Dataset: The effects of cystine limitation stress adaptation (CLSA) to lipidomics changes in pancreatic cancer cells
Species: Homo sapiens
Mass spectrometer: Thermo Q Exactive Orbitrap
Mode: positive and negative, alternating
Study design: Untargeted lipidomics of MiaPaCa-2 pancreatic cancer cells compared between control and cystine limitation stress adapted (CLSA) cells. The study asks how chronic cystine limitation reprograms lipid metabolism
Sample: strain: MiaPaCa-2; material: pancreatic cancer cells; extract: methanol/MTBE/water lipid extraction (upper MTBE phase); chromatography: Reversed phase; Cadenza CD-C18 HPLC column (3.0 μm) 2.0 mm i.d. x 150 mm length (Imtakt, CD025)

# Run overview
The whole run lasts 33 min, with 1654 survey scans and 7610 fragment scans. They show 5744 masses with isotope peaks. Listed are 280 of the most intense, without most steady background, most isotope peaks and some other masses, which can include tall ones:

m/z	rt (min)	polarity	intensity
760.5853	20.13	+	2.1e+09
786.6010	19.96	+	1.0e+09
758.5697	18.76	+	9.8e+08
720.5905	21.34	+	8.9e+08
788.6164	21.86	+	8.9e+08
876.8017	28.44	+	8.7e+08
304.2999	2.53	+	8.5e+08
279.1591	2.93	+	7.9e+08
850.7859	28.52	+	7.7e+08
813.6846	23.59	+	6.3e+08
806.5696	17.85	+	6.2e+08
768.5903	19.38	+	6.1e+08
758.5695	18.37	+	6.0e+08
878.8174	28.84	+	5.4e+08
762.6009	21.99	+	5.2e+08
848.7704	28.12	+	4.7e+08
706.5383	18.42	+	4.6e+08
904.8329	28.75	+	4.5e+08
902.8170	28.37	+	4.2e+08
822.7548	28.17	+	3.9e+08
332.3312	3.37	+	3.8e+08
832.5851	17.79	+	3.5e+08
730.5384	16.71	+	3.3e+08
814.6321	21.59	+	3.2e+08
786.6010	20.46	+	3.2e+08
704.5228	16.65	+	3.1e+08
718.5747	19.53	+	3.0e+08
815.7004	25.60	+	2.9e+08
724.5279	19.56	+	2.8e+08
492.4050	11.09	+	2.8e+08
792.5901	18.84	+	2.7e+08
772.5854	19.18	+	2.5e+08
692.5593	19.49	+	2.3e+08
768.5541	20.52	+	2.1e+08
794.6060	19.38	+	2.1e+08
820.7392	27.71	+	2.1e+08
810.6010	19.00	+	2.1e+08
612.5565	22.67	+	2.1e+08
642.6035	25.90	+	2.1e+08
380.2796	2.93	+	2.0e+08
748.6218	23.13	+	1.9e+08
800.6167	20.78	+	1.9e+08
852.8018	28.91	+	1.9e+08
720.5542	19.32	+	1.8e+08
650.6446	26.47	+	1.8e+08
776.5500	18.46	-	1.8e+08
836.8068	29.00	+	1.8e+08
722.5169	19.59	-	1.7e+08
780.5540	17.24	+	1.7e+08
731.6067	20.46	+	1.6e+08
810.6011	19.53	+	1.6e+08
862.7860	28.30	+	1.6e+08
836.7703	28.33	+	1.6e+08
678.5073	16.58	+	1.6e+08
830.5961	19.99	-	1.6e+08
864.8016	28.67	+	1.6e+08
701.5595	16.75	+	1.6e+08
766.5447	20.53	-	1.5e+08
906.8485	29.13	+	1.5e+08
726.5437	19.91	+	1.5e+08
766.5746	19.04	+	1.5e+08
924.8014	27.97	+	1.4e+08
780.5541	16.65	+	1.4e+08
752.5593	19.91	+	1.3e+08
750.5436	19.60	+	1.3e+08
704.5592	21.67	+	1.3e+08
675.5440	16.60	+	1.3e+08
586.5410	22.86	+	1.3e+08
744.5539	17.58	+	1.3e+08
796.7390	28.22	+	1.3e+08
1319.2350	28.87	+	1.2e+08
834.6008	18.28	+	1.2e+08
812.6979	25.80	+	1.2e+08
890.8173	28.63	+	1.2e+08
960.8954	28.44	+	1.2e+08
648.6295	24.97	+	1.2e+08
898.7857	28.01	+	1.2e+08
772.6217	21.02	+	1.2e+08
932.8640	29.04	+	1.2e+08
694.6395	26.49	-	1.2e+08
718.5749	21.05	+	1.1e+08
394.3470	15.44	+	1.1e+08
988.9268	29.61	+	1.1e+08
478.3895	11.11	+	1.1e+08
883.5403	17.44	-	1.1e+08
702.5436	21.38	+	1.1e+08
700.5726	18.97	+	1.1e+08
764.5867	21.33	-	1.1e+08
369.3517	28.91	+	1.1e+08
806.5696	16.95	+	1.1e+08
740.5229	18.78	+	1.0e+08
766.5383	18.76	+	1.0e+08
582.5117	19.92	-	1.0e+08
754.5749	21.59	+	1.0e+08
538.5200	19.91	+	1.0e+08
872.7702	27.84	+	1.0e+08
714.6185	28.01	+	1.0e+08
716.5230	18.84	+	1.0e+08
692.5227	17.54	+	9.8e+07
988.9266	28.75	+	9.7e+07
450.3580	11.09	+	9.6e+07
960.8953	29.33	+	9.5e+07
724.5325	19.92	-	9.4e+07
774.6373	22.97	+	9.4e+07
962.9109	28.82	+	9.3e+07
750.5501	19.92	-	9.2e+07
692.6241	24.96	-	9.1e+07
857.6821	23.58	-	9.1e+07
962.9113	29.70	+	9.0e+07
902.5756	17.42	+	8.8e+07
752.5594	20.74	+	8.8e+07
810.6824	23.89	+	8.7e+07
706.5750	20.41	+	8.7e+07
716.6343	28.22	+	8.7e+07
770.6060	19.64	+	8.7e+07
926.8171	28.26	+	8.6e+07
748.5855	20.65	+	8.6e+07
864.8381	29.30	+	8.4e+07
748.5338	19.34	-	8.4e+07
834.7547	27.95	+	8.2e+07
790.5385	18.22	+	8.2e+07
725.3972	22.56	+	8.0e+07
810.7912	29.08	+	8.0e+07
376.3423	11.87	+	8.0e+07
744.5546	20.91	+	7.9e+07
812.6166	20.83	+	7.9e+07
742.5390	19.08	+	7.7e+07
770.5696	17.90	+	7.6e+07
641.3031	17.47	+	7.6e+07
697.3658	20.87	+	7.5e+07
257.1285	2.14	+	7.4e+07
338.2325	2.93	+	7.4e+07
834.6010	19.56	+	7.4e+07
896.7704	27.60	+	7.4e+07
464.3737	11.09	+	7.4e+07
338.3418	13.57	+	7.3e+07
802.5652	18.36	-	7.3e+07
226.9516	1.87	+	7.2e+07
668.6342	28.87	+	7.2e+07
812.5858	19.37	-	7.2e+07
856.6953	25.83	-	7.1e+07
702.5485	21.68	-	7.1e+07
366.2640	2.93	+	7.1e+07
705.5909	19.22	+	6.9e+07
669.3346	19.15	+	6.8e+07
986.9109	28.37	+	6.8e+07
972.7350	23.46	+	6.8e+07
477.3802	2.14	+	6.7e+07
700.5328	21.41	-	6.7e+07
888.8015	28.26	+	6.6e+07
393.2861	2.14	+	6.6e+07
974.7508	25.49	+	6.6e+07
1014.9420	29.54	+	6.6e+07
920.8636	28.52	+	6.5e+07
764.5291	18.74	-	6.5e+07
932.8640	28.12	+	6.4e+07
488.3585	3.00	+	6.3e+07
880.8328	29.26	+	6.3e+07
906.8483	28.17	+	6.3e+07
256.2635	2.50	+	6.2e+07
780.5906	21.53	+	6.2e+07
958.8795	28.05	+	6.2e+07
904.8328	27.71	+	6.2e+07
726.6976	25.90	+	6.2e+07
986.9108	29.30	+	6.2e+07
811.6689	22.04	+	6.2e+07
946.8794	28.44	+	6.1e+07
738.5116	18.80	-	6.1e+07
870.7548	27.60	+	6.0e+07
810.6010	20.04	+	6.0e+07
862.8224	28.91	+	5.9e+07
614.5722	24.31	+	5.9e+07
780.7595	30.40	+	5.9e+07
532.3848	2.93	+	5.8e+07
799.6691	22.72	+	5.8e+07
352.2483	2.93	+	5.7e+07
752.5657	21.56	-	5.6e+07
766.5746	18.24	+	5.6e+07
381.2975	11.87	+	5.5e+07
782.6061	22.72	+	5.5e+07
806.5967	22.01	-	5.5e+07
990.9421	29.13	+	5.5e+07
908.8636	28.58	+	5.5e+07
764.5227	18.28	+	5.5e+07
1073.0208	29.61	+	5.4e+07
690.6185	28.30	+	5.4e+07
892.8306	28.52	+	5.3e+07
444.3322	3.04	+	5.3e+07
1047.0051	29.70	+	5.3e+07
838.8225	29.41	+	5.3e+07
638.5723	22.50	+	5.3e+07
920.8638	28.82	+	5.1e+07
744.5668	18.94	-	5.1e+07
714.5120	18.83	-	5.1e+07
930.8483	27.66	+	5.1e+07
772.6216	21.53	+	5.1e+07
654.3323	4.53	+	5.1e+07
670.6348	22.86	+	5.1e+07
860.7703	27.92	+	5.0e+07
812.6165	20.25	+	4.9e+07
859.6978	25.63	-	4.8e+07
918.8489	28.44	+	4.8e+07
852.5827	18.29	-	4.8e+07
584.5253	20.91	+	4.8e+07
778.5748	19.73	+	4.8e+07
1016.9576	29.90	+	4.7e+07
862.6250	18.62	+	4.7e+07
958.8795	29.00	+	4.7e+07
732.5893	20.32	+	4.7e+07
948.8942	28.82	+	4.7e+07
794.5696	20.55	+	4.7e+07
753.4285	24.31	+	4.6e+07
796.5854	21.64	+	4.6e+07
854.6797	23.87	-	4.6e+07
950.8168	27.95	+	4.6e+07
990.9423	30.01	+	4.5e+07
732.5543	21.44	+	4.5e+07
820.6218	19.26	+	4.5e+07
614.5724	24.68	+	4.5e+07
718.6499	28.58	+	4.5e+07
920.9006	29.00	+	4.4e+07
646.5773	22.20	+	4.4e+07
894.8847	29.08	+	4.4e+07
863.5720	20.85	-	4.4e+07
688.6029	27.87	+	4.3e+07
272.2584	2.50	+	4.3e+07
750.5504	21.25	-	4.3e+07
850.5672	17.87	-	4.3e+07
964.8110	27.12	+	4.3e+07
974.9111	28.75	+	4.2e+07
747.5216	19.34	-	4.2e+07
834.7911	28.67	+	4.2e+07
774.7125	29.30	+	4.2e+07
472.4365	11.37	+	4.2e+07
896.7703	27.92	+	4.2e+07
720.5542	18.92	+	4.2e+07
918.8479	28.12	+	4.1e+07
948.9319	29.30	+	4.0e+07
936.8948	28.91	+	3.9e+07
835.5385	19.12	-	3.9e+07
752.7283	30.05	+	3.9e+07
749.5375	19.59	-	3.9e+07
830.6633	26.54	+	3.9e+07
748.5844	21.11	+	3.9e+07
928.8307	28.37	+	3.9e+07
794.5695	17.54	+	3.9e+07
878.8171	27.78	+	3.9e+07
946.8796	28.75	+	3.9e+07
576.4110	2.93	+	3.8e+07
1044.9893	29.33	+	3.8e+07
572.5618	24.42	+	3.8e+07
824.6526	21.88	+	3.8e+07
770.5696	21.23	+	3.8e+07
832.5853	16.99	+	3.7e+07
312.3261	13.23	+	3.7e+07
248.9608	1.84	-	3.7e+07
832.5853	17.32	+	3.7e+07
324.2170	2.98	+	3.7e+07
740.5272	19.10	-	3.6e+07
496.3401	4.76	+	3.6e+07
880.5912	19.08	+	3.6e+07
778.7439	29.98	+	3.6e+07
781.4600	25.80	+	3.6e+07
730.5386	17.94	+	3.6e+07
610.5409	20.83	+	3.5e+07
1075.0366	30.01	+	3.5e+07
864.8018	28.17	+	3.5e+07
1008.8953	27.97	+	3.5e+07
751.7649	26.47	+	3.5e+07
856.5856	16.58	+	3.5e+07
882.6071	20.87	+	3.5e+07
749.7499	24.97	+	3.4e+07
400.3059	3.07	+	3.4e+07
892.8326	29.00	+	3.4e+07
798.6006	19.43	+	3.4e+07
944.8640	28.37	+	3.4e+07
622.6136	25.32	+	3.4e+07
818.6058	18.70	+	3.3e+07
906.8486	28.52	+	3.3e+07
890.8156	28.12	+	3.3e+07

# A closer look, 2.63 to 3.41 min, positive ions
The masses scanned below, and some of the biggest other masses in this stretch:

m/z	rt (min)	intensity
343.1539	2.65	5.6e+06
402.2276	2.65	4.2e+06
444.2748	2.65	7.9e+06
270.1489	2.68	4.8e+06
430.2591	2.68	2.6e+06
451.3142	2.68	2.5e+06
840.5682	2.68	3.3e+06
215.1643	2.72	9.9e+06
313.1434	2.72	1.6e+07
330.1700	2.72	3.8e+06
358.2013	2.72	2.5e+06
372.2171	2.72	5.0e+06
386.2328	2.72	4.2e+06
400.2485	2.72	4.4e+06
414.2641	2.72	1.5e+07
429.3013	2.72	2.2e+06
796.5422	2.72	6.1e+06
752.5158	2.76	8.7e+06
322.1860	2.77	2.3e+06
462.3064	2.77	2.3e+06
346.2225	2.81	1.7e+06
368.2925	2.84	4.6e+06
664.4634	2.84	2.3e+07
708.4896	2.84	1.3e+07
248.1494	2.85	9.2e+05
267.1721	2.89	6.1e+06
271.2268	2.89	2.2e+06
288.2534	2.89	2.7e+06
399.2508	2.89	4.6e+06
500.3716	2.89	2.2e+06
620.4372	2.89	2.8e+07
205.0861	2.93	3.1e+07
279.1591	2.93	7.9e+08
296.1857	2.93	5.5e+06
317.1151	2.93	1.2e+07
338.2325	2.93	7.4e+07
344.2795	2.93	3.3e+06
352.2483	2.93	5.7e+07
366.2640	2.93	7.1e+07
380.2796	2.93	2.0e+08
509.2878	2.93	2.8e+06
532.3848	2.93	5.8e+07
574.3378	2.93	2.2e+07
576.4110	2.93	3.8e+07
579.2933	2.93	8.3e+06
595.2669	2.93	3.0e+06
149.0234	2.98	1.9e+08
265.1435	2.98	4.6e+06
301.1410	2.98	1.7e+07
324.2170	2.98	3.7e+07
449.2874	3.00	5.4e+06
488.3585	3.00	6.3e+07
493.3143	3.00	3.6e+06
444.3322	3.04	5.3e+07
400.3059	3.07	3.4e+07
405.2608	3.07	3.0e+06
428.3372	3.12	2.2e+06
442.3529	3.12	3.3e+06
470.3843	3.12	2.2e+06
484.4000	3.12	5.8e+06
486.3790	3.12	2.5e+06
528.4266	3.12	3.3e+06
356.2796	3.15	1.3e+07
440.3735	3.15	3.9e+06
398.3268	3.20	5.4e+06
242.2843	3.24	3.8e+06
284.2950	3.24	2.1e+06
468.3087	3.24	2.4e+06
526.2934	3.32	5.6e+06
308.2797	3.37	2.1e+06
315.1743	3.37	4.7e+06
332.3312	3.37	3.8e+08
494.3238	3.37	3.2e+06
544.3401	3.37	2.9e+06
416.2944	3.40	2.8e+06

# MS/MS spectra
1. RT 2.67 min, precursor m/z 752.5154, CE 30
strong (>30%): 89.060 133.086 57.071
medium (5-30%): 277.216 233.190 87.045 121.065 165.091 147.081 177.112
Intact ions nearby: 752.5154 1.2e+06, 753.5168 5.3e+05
[M+NH4]+ of C38H70O13, probably CC(C)(C)CC(C)(C)c1ccc(OCCOCCOCCOCCOCCOCCOCCOCCOCCOCCOCCOCCO)cc1.
Fragment ions:
277.216 C18H29O2+
233.190 C16H25O+
177.112 C8H17O4+
165.091 C10H13O2+
147.081 C10H11O+
133.086 C6H13O3+
121.065 C8H9O+
89.060 C4H9O2+
87.045 C4H7O2+
57.071 C4H9+
Ranked candidates for C38H70O13 [M+NH4]+:
CC(C)(C)CC(C)(C)c1ccc(OCCOCCOCCOCCOCCOCCOCCOCCOCCOCCOCCOCCO)cc1 (75%)
CCCCCCCCc1ccc(OCCOCCOCCOCCOCCOCCOCCOCCOCCOCCOCCOCCO)cc1 (4%)
other (21%)

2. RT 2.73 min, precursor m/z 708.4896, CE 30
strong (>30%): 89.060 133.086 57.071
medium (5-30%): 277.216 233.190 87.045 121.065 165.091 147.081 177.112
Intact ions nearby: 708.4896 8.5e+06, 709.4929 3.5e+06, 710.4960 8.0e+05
[M+NH4]+ of C36H66O12, probably Octoxynol-11, CC(C)(C)CC(C)(C)c1ccc(OCCOCCOCCOCCOCCOCCOCCOCCOCCOCCOCCO)cc1.
Fragment ions:
277.216 C18H29O2+
233.190 C16H25O+
177.112 C8H17O4+
165.091 C10H13O2+
147.081 C10H11O+
133.086 C6H13O3+
121.065 C8H9O+
89.060 C4H9O2+
87.045 C4H7O2+
57.071 C4H9+
Ranked candidates for C36H66O12 [M+NH4]+:
Octoxynol-11, CC(C)(C)CC(C)(C)c1ccc(OCCOCCOCCOCCOCCOCCOCCOCCOCCOCCOCCO)cc1 (76%)
CCCCCCCCc1ccc(OCCOCCOCCOCCOCCOCCOCCOCCOCCOCCOCCO)cc1 (3%)
other (21%)

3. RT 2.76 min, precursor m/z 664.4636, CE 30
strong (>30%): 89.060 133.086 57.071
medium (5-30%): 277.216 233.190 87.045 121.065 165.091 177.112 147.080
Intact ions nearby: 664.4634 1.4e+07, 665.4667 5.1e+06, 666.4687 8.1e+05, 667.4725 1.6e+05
Likely formula C34H62O11 ([M+NH4]+, ion C34H66NO11+).
Fragment ions:
277.216 C18H29O2+
233.190 C16H25O+
177.112 C8H17O4+
165.091 C10H13O2+
147.080 C10H11O+
133.086 C6H13O3+
121.065 C8H9O+
89.060 C4H9O2+
87.045 C4H7O2+
57.071 C4H9+
Ranked candidates for C34H62O11 [M+NH4]+:
Oxtoxynol-10, CC(C)(C)CC(C)(C)c1ccc(OCCOCCOCCOCCOCCOCCOCCOCCOCCOCCO)cc1 (48%)
CCCCCCCCc1ccc(OCCOCCOCCOCCOCCOCCOCCOCCOCCOCCO)cc1 (10%)
other (42%)

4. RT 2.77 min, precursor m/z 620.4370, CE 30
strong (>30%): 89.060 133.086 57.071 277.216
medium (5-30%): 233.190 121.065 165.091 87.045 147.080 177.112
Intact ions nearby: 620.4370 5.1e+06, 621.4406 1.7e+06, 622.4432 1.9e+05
Likely formula C32H58O10 ([M+NH4]+, ion C32H62NO10+).
Fragment ions:
277.216 C18H29O2+
233.190 C16H25O+
177.112 C8H17O4+
165.091 C10H13O2+
147.080 C10H11O+
133.086 C6H13O3+
121.065 C8H9O+
89.060 C4H9O2+
87.045 C4H7O2+
57.071 C4H9+
Ranked candidates for C32H58O10 [M+NH4]+:
Igepal CA, CC(C)(C)CC(C)(C)c1ccc(OCCOCCOCCOCCOCCOCCOCCOCCOCCO)cc1 (48%)
CCCCCCCCc1ccc(OCCOCCOCCOCCOCCOCCOCCOCCOCCO)cc1 (10%)
other (42%)

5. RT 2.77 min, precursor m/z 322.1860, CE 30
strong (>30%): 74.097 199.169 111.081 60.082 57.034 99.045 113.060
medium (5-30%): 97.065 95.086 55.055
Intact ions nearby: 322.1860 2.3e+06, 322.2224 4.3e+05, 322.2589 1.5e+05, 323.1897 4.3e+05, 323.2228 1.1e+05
Best ion formula, uncertain: C14H28NO7+.
Fragment ions:
199.169 C12H23O2+
113.060 C6H9O2+
111.081 C7H11O+
99.045 C5H7O2+
97.065 C6H9O+
95.086 C7H11+
57.034 C3H5O+
55.055 C4H7+

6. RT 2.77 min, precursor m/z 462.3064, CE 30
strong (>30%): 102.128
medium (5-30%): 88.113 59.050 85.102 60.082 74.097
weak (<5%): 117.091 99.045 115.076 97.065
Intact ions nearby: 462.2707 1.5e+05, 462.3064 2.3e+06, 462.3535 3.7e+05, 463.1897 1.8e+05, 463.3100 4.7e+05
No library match. Tentative formulas, best first: C23H44NO8+, score 0.84. Assuming C23H44NO8+: assigned ions: 85.102 C6H13+, 59.050 C3H7O+.

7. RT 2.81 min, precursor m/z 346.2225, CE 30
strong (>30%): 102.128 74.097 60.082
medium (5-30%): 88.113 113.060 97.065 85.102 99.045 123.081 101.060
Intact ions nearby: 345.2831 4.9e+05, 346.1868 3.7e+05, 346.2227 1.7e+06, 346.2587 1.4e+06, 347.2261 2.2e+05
Best ion formula, uncertain: C17H32NO6+. The spectrum may be mixed.
Fragment ions:
123.081 C8H11O+
113.060 C6H9O2+
101.060 C5H9O2+
99.045 C5H7O2+
97.065 C6H9O+
85.102 C6H13+

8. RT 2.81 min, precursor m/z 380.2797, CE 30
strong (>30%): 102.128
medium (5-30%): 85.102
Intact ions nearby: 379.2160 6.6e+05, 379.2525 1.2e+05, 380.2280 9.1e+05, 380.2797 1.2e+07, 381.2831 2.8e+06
Best ion formula, uncertain: C22H38NO4+.
Fragment ions:
102.128 C6H16N+
85.102 C6H13+

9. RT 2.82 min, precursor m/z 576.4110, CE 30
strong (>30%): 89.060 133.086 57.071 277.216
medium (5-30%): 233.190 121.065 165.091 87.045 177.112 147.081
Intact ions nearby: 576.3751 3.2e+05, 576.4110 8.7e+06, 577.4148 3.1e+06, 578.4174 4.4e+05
Tentatively Anapoe-X-114, CC(C)(C)CC(C)(C)c1ccc(OCCOCCOCCOCCOCCOCCOCCOCCO)cc1 (C30H54O9, [M+NH4]+).
Fragment ions:
277.216 C18H29O2+
233.190 C16H25O+
177.112 C8H17O4+
165.091 C10H13O2+
147.081 C10H11O+
133.086 C6H13O3+
121.065 C8H9O+
89.060 C4H9O2+
87.045 C4H7O2+
57.071 C4H9+
Ranked candidates for C30H54O9 [M+NH4]+:
Anapoe-X-114, CC(C)(C)CC(C)(C)c1ccc(OCCOCCOCCOCCOCCOCCOCCOCCO)cc1 (53%)
CCCCCCCCc1ccc(OCCOCCOCCOCCOCCOCCOCCOCCO)cc1 (11%)
other (36%)

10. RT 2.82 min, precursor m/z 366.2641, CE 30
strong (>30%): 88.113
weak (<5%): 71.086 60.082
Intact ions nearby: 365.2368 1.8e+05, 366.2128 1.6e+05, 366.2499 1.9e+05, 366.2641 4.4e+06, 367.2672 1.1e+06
Best ion formula, uncertain: C21H36NO4+.
Fragment ions:
88.113 C5H14N+
71.086 C5H11+

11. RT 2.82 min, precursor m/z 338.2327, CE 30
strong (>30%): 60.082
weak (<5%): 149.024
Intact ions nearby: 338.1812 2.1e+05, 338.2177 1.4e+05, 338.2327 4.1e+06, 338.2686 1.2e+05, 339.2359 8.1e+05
Best ion formula, uncertain: C19H32NO4+. A better scan would help confirm this.
Fragment ions:
60.082 C3H10N+

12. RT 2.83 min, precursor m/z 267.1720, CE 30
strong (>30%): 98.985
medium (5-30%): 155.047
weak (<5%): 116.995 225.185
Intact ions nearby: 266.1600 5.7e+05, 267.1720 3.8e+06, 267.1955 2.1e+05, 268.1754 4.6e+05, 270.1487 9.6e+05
[M+H]+ of C12H27O4P, probably Tributyl phosphate, CCCCOP(=O)(OCCCC)OCCCC. Class: Organic phosphoric acids and derivatives.
Fragment ions:
155.047 C4H12O4P+
98.985 H4O4P+
Ranked candidates for C12H27O4P [M+H]+:
Tributyl phosphate, CCCCOP(=O)(OCCCC)OCCCC (90%)
other (10%)

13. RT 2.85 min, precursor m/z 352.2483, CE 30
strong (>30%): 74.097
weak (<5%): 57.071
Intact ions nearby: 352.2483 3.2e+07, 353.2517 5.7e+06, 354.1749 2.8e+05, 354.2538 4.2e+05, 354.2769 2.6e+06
Best ion formula, uncertain: C20H34NO4+.
Fragment ions:
74.097 C4H12N+
Ranked candidates for C20H33NO4 [M+H]+:
CCCOc1cc(O)ccc1C(=O)OCC(C(C)CC)N(CC)CC (12%)
CCCCOc1cc(C(=O)OCC(C(C)C)N(CC)CC)ccc1O (3%)
other (85%)

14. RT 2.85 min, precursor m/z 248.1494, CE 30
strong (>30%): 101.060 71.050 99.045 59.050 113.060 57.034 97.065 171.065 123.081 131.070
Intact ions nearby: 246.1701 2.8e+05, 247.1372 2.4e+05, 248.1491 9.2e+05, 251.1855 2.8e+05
Best ion formula, uncertain: C11H22NO5+.
Fragment ions:
171.065 C8H11O4+
131.070 C6H11O3+
123.081 C8H11O+
113.060 C6H9O2+
101.060 C5H9O2+
99.045 C5H7O2+
97.065 C6H9O+
71.050 C4H7O+
59.050 C3H7O+
57.034 C3H5O+

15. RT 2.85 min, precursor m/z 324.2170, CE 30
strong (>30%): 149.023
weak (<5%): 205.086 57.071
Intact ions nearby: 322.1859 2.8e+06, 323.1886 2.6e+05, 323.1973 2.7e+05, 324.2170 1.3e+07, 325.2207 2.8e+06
[M+NH4]+ of C18H26O4; a weak lead is 2-O-(3-methylbutyl) 1-O-pentyl benzene-1,2-dicarboxylate, CCCCCOC(=O)c1ccccc1C(=O)OCCC(C)C or something close to it.
Fragment ions:
149.023 C8H5O3+

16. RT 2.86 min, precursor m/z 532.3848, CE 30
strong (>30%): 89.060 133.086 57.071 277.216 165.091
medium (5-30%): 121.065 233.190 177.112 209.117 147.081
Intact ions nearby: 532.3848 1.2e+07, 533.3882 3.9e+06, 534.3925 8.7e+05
[M+NH4]+ of C28H50O8, probably CC(C)(C)CC(C)(C)c1ccc(OCCOCCOCCOCCOCCOCCOCCO)cc1.
Fragment ions:
277.216 C18H29O2+
233.190 C16H25O+
209.117 C12H17O3+
165.091 C10H13O2+
147.081 C10H11O+
121.065 C8H9O+
57.071 C4H9+
Ranked candidates for C28H50O8 [M+NH4]+:
CC(C)(C)CC(C)(C)c1ccc(OCCOCCOCCOCCOCCOCCOCCO)cc1 (78%)
other (22%)

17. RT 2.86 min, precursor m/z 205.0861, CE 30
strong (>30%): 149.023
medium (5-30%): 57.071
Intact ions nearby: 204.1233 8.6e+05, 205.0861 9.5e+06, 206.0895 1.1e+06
Composition C12H13O3+; not identified further. Possibly formed in the source.
Fragment ions:
149.023 C8H5O3+ (loss of C4H8)
57.071 C4H9+

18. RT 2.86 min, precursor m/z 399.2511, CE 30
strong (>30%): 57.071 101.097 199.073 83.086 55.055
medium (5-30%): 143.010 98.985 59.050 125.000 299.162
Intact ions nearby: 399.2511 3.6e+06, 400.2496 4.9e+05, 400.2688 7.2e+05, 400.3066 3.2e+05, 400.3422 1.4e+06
Tri(butoxyethyl)phosphate, C18H39O7P, [M+H]+, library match (level 2). SMILES CCCCOCCOP(=O)(OCCOCCCC)OCCOCCCC.
Fragment ions:
299.162 C12H28O6P+
199.073 C6H16O5P+
143.010 C2H8O5P+
125.000 C2H6O4P+
101.097 C6H13O+
98.985 H4O4P+
83.086 C6H11+
59.050 C3H7O+
57.071 C4H9+
55.055 C4H7+

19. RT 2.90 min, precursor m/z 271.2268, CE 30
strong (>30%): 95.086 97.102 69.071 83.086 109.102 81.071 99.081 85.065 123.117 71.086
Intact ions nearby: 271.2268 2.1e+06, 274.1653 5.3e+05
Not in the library, but it fragments like FA 18:2;O offset by -26.0157 = -C2H2. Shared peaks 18, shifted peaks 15. So [M+H]+ of C16H30O3. Reads as C2H2 fewer. Treat the relationship as a lead only.
Fragment ions:
123.117 C9H15+
109.102 C8H13+
99.081 C6H11O+
97.102 C7H13+
95.086 C7H11+
85.065 C5H9O+
83.086 C6H11+
81.071 C6H9+
71.086 C5H11+
69.071 C5H9+

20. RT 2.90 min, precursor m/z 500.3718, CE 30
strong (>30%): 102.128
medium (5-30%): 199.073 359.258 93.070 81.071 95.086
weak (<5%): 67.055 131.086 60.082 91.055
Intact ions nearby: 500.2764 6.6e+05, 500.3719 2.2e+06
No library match. No formula scored well. Low-mass fragments fit 102.128 C6H16N+, 95.086 C7H11+, 93.070 C7H9+, 81.071 C6H9+.

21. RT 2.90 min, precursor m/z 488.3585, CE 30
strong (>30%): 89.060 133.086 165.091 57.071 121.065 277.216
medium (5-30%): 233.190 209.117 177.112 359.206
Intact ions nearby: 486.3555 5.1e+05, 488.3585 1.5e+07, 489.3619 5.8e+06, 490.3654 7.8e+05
[M+NH4]+ of C26H46O7, probably CC(C)(C)CC(C)(C)c1ccc(OCCOCCOCCOCCOCCOCCO)cc1.
Fragment ions:
359.206 C18H31O7+
233.190 C16H25O+
209.117 C12H17O3+
165.091 C10H13O2+
121.065 C8H9O+
57.071 C4H9+
Ranked candidates for C26H46O7 [M+NH4]+:
CC(C)(C)CC(C)(C)c1ccc(OCCOCCOCCOCCOCCOCCO)cc1 (78%)
other (22%)

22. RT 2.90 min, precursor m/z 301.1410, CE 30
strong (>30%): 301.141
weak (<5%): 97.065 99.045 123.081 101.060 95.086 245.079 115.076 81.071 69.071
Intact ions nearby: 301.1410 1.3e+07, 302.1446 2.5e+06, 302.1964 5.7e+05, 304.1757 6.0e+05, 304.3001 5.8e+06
Likely formula C16H22O4 ([M+Na]+, ion C16H22NaO4+).
Fragment ions:
301.141 precursor
245.079 C12H14NaO4+ (loss of C4H8)
123.081 C8H11O+
115.076 C6H11O2+
101.060 C5H9O2+
99.045 C5H7O2+
97.065 C6H9O+
95.086 C7H11+
81.071 C6H9+
69.071 C5H9+

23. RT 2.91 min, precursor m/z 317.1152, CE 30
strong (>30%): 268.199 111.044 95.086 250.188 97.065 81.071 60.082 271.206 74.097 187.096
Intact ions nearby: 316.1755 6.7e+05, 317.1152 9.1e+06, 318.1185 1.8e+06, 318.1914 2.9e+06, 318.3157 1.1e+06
Comes out with scan 22, and together they fit one molecule, C16H22O4, as [M+Na]+ there and [M+K]+ here. The ion is then C16H22KO4+.
Fragment ions:
187.096 C9H15O4+
111.044 C6H7O2+
97.065 C6H9O+
95.086 C7H11+
81.071 C6H9+

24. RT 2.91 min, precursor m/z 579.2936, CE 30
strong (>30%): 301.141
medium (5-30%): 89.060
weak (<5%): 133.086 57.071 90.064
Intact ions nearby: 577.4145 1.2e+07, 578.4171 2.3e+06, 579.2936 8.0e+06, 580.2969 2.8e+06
Elutes with scan 22, and together they fit one molecule, C16H22O4, as [M+Na]+ there and [2M+Na]+ here. That would make the ion C32H44NaO8+.
Fragment ions:
301.141 C16H22NaO4+

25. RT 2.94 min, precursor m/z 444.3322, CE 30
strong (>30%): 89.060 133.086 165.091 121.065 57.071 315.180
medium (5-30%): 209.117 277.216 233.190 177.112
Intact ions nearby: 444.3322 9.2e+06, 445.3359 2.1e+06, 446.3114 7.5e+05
[M+NH4]+ of C24H42O6, probably CC(C)(C)CC(C)(C)c1ccc(OCCOCCOCCOCCOCCO)cc1.
Fragment ions:
315.180 C16H27O6+
233.190 C16H25O+
209.117 C12H17O3+
165.091 C10H13O2+
121.065 C8H9O+
57.071 C4H9+
Ranked candidates for C24H42O6 [M+NH4]+:
CC(C)(C)CC(C)(C)c1ccc(OCCOCCOCCOCCOCCO)cc1 (76%)
other (24%)

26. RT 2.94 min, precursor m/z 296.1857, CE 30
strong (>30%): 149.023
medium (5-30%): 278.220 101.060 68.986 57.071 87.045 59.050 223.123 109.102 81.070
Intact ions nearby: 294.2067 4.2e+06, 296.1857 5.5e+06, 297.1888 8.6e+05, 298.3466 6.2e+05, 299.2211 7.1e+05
Elutes with scan 22, and together they fit one molecule, C16H22O4, as [M+Na]+ there and [M+NH4]+ here. The ion is then C16H26NO4+.
Fragment ions:
149.023 C8H5O3+
109.102 C8H13+
101.060 C5H9O2+
87.045 C4H7O2+
81.070 C6H9+
59.050 C3H7O+
57.071 C4H9+
Ranked candidates for C16H22O4 [M+NH4]+:
Dibutyl phthalate, CCCCOC(=O)c1ccccc1C(=O)OCCCC (8%)
Octyl hydrogen phthalate, CCCCCCCCOC(=O)c1ccccc1C(=O)O (6%)
MEHP, CCCCC(CC)COC(=O)c1ccccc1C(=O)O (5%)
other (81%)

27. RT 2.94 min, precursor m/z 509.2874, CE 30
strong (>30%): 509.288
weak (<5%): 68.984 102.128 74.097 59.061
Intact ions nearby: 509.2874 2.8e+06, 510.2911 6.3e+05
Composition C26H46KO7+; not identified further. This ion alone may not settle the call.

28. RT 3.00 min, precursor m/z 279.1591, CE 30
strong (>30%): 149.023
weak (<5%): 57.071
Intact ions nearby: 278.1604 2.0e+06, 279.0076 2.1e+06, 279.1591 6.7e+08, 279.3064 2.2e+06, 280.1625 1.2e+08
Comes out with scan 22, and together they fit one molecule, C16H22O4, as [M+Na]+ there and [M+H]+ here. [M+H]+ of C16H22O4; a weak lead is Dibutyl phthalate, CCCCOC(=O)c1ccccc1C(=O)OCCCC or something close to it. Class: Benzene and substituted derivatives.
Fragment ions:
149.023 C8H5O3+
Ranked candidates for C16H22O4 [M+H]+:
Dibutyl phthalate, CCCCOC(=O)c1ccccc1C(=O)OCCCC (41%)
Diisobutyl phthalate, CC(C)COC(=O)c1ccccc1C(=O)OCC(C)C (11%)
Octyl hydrogen phthalate, CCCCCCCCOC(=O)c1ccccc1C(=O)O (8%)
other (40%)

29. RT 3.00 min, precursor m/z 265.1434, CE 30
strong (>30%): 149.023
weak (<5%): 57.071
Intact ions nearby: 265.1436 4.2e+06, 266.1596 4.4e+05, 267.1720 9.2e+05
Likely formula C15H20O4 ([M+H]+, ion C15H21O4+).
Fragment ions:
149.023 C8H5O3+
Ranked candidates for C15H20O4 [M+H]+:
2-heptoxycarbonylbenzoic acid, CCCCCCCOC(=O)c1ccccc1C(=O)O (20%)
other (80%)

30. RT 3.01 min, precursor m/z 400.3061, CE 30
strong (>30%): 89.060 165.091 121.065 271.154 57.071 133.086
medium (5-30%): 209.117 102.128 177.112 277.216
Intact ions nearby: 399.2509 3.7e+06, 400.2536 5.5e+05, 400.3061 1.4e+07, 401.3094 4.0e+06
Composition C22H42NO5+; not identified further.
Fragment ions:
271.154 C14H23O5+
209.117 C12H17O3+
165.091 C10H13O2+
121.065 C8H9O+
57.071 C4H9+

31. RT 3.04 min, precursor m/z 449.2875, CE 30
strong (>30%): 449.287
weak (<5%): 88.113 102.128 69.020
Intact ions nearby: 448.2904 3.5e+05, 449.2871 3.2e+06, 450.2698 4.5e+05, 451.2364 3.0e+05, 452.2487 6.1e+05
Elutes with scan 25, and together they fit one molecule, C24H42O6, as [M+NH4]+ there and [M+Na]+ here. That would make the ion C24H42NaO6+.

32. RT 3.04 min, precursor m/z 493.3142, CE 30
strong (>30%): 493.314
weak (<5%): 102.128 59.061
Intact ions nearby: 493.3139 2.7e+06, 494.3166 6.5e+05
Elutes with scan 21, and together they fit one molecule, C26H46O7, as [M+NH4]+ there and [M+Na]+ here. The ion is then C26H46NaO7+.

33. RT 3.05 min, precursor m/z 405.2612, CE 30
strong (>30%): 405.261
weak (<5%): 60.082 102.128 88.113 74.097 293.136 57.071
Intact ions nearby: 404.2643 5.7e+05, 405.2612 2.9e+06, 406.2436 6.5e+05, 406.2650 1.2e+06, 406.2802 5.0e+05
Composition C22H38NaO5+; not identified further. This ion alone may not settle the call.

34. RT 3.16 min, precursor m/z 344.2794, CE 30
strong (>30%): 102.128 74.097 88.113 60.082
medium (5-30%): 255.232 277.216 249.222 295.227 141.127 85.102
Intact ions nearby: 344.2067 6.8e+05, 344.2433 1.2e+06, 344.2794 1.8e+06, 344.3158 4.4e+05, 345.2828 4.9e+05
Composition C19H38NO4+; not identified further. Class: Fatty Acyls.
Fragment ions:
295.227 C18H31O3+
277.216 C18H29O2+
255.232 C16H31O2+ (loss of C3H7NO2)
249.222 C17H29O+
141.127 C9H17O+
85.102 C6H13+

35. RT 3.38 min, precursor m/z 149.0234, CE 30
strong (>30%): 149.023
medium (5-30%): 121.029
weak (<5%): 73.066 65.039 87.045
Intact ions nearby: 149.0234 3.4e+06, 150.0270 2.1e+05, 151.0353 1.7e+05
This mass peaks at the same time as that of scan 28, whose fragments include this mass, so it may be a piece broken off in the ion source. From this scan alone: Composition C8H5O3+; not identified further.
Fragment ions:
149.023 precursor
121.029 C7H5O2+ (loss of CO)
65.039 C5H5+ (loss of C3O3)

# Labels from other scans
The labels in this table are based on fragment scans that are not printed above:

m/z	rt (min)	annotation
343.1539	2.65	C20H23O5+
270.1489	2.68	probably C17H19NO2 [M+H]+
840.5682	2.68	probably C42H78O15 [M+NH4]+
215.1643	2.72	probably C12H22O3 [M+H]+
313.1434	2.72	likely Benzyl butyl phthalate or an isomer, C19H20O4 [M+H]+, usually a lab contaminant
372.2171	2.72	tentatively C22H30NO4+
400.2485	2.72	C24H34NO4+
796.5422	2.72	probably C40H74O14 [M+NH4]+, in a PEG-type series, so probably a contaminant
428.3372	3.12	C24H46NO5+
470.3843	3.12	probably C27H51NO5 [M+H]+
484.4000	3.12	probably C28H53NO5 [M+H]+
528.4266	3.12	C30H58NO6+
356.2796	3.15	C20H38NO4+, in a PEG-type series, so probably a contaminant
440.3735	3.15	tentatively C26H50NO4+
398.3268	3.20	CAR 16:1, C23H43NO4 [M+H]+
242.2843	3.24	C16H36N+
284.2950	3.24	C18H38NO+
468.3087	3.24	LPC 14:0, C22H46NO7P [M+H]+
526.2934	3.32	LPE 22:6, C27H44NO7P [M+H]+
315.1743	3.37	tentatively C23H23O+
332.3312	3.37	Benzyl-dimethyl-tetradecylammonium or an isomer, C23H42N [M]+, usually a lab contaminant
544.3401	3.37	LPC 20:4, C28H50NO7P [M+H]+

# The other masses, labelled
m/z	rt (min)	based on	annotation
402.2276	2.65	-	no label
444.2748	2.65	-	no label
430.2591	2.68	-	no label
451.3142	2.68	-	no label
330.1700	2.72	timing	probably [M+NH4]+ of the molecule that gives 313.1434 (likely Benzyl butyl phthalate or an isomer), usually a lab contaminant
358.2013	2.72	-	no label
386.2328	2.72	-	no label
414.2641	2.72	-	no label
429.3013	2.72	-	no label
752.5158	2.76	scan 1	likely CC(C)(C)CC(C)(C)c1ccc(OCCOCCOCCOCCOCCOCCOCCOCCOCCOCCOCCOCCO)cc1, C38H70O13 [M+NH4]+, usually a lab contaminant
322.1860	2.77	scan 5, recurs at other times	tentatively C14H28NO7+ (perhaps background, or a peak's tail)
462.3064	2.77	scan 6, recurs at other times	no label (perhaps background, or a peak's tail)
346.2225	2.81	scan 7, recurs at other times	tentatively C17H32NO6+ (the spectrum may be mixed) (perhaps background, or a peak's tail)
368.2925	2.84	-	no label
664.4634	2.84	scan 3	probably C34H62O11 [M+NH4]+, in a PEG-type series, so probably a contaminant
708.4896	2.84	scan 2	likely Octoxynol-11, C36H66O12 [M+NH4]+, usually a lab contaminant
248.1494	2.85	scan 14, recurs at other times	tentatively C11H22NO5+ (perhaps background, or a peak's tail)
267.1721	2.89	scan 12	likely Tributyl phosphate, C12H27O4P [M+H]+, usually a lab contaminant
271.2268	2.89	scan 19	probably C16H30O3 [M+H]+
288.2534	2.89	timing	probably [M+NH4]+ of the molecule that gives 271.2268 (C16H30O3)
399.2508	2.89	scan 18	putatively Tri(butoxyethyl)phosphate, C18H39O7P [M+H]+, usually a lab contaminant
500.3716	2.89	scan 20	no label
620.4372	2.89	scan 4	probably C32H58O10 [M+NH4]+, in a PEG-type series, so probably a contaminant
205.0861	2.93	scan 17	C12H13O3+
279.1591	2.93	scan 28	tentatively Dibutyl phthalate or an isomer, C16H22O4 [M+H]+, usually a lab contaminant
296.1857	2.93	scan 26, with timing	probably [M+NH4]+ of the molecule that gives 279.1591 (tentatively Dibutyl phthalate or an isomer), usually a lab contaminant
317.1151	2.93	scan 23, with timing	probably [M+K]+ of the molecule that gives 279.1591 (tentatively Dibutyl phthalate or an isomer), usually a lab contaminant
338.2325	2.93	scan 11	tentatively C19H32NO4+
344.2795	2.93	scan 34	C19H38NO4+
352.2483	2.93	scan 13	tentatively C20H34NO4+
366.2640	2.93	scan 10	tentatively C21H36NO4+
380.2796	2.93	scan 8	tentatively C22H38NO4+
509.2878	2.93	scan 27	probably C26H46KO7+
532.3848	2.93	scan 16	likely CC(C)(C)CC(C)(C)c1ccc(OCCOCCOCCOCCOCCOCCOCCO)cc1, C28H50O8 [M+NH4]+, usually a lab contaminant
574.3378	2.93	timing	probably [2M+NH4]+ of the molecule that gives 279.1591 (tentatively Dibutyl phthalate or an isomer), usually a lab contaminant
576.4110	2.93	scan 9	tentatively Anapoe-X-114, C30H54O9 [M+NH4]+, usually a lab contaminant
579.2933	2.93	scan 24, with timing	probably [2M+Na]+ of the molecule that gives 279.1591 (tentatively Dibutyl phthalate or an isomer), usually a lab contaminant
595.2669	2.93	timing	probably [2M+K]+ of the molecule that gives 279.1591 (tentatively Dibutyl phthalate or an isomer), usually a lab contaminant
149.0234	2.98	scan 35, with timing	C8H5O3+, probably an in-source fragment of the molecule that gives 279.1591 (tentatively Dibutyl phthalate or an isomer), usually a lab contaminant
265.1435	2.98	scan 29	probably C15H20O4 [M+H]+
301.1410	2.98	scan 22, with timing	probably [M+Na]+ of the molecule that gives 279.1591 (tentatively Dibutyl phthalate or an isomer), usually a lab contaminant
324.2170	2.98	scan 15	tentatively 2-O-(3-methylbutyl) 1-O-pentyl benzene-1,2-dicarboxylate or an isomer, C18H26O4 [M+NH4]+, usually a lab contaminant
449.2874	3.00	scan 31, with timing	probably [M+Na]+ of the molecule that gives 444.3322 (likely CC(C)(C)CC(C)(C)c1ccc(OCCOCCOCCOCCOCCO)cc1), usually a lab contaminant
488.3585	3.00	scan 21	likely CC(C)(C)CC(C)(C)c1ccc(OCCOCCOCCOCCOCCOCCO)cc1, C26H46O7 [M+NH4]+, usually a lab contaminant
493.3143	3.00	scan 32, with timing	probably [M+Na]+ of the molecule that gives 488.3585 (C26H46O7), usually a lab contaminant
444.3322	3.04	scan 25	likely CC(C)(C)CC(C)(C)c1ccc(OCCOCCOCCOCCOCCO)cc1, C24H42O6 [M+NH4]+, usually a lab contaminant
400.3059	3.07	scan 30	C22H42NO5+, in a PEG-type series, so probably a contaminant
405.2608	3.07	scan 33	probably C22H38NaO5+
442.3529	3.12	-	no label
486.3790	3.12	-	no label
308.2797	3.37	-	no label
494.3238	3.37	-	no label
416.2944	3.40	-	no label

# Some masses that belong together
- At 2.72 min, 2 masses probably come from one molecule, likely Benzyl butyl phthalate or an isomer (C19H20O4), usually a lab contaminant: 313.1434 [M+H]+ and 330.1700 [M+NH4]+.
- At 2.89 min, 2 masses probably come from one molecule, C16H30O3: 271.2268 [M+H]+ and 288.2534 [M+NH4]+.
- At 2.93 min, 8 masses probably come from one molecule, tentatively Dibutyl phthalate or an isomer (C16H22O4), usually a lab contaminant: 279.1591 [M+H]+, 301.1410 [M+Na]+, 296.1857 [M+NH4]+, 317.1151 [M+K]+, 579.2933 [2M+Na]+, 574.3378 [2M+NH4]+, 595.2669 [2M+K]+ and 149.0234 fragment.
- At 3.00 min, 2 masses probably come from one molecule, likely CC(C)(C)CC(C)(C)c1ccc(OCCOCCOCCOCCOCCOCCO)cc1 (C26H46O7), usually a lab contaminant: 488.3585 [M+NH4]+ and 493.3143 [M+Na]+.
- At 3.04 min, 2 masses probably come from one molecule, likely CC(C)(C)CC(C)(C)c1ccc(OCCOCCOCCOCCOCCO)cc1 (C24H42O6), usually a lab contaminant: 444.3322 [M+NH4]+ and 449.2874 [M+Na]+.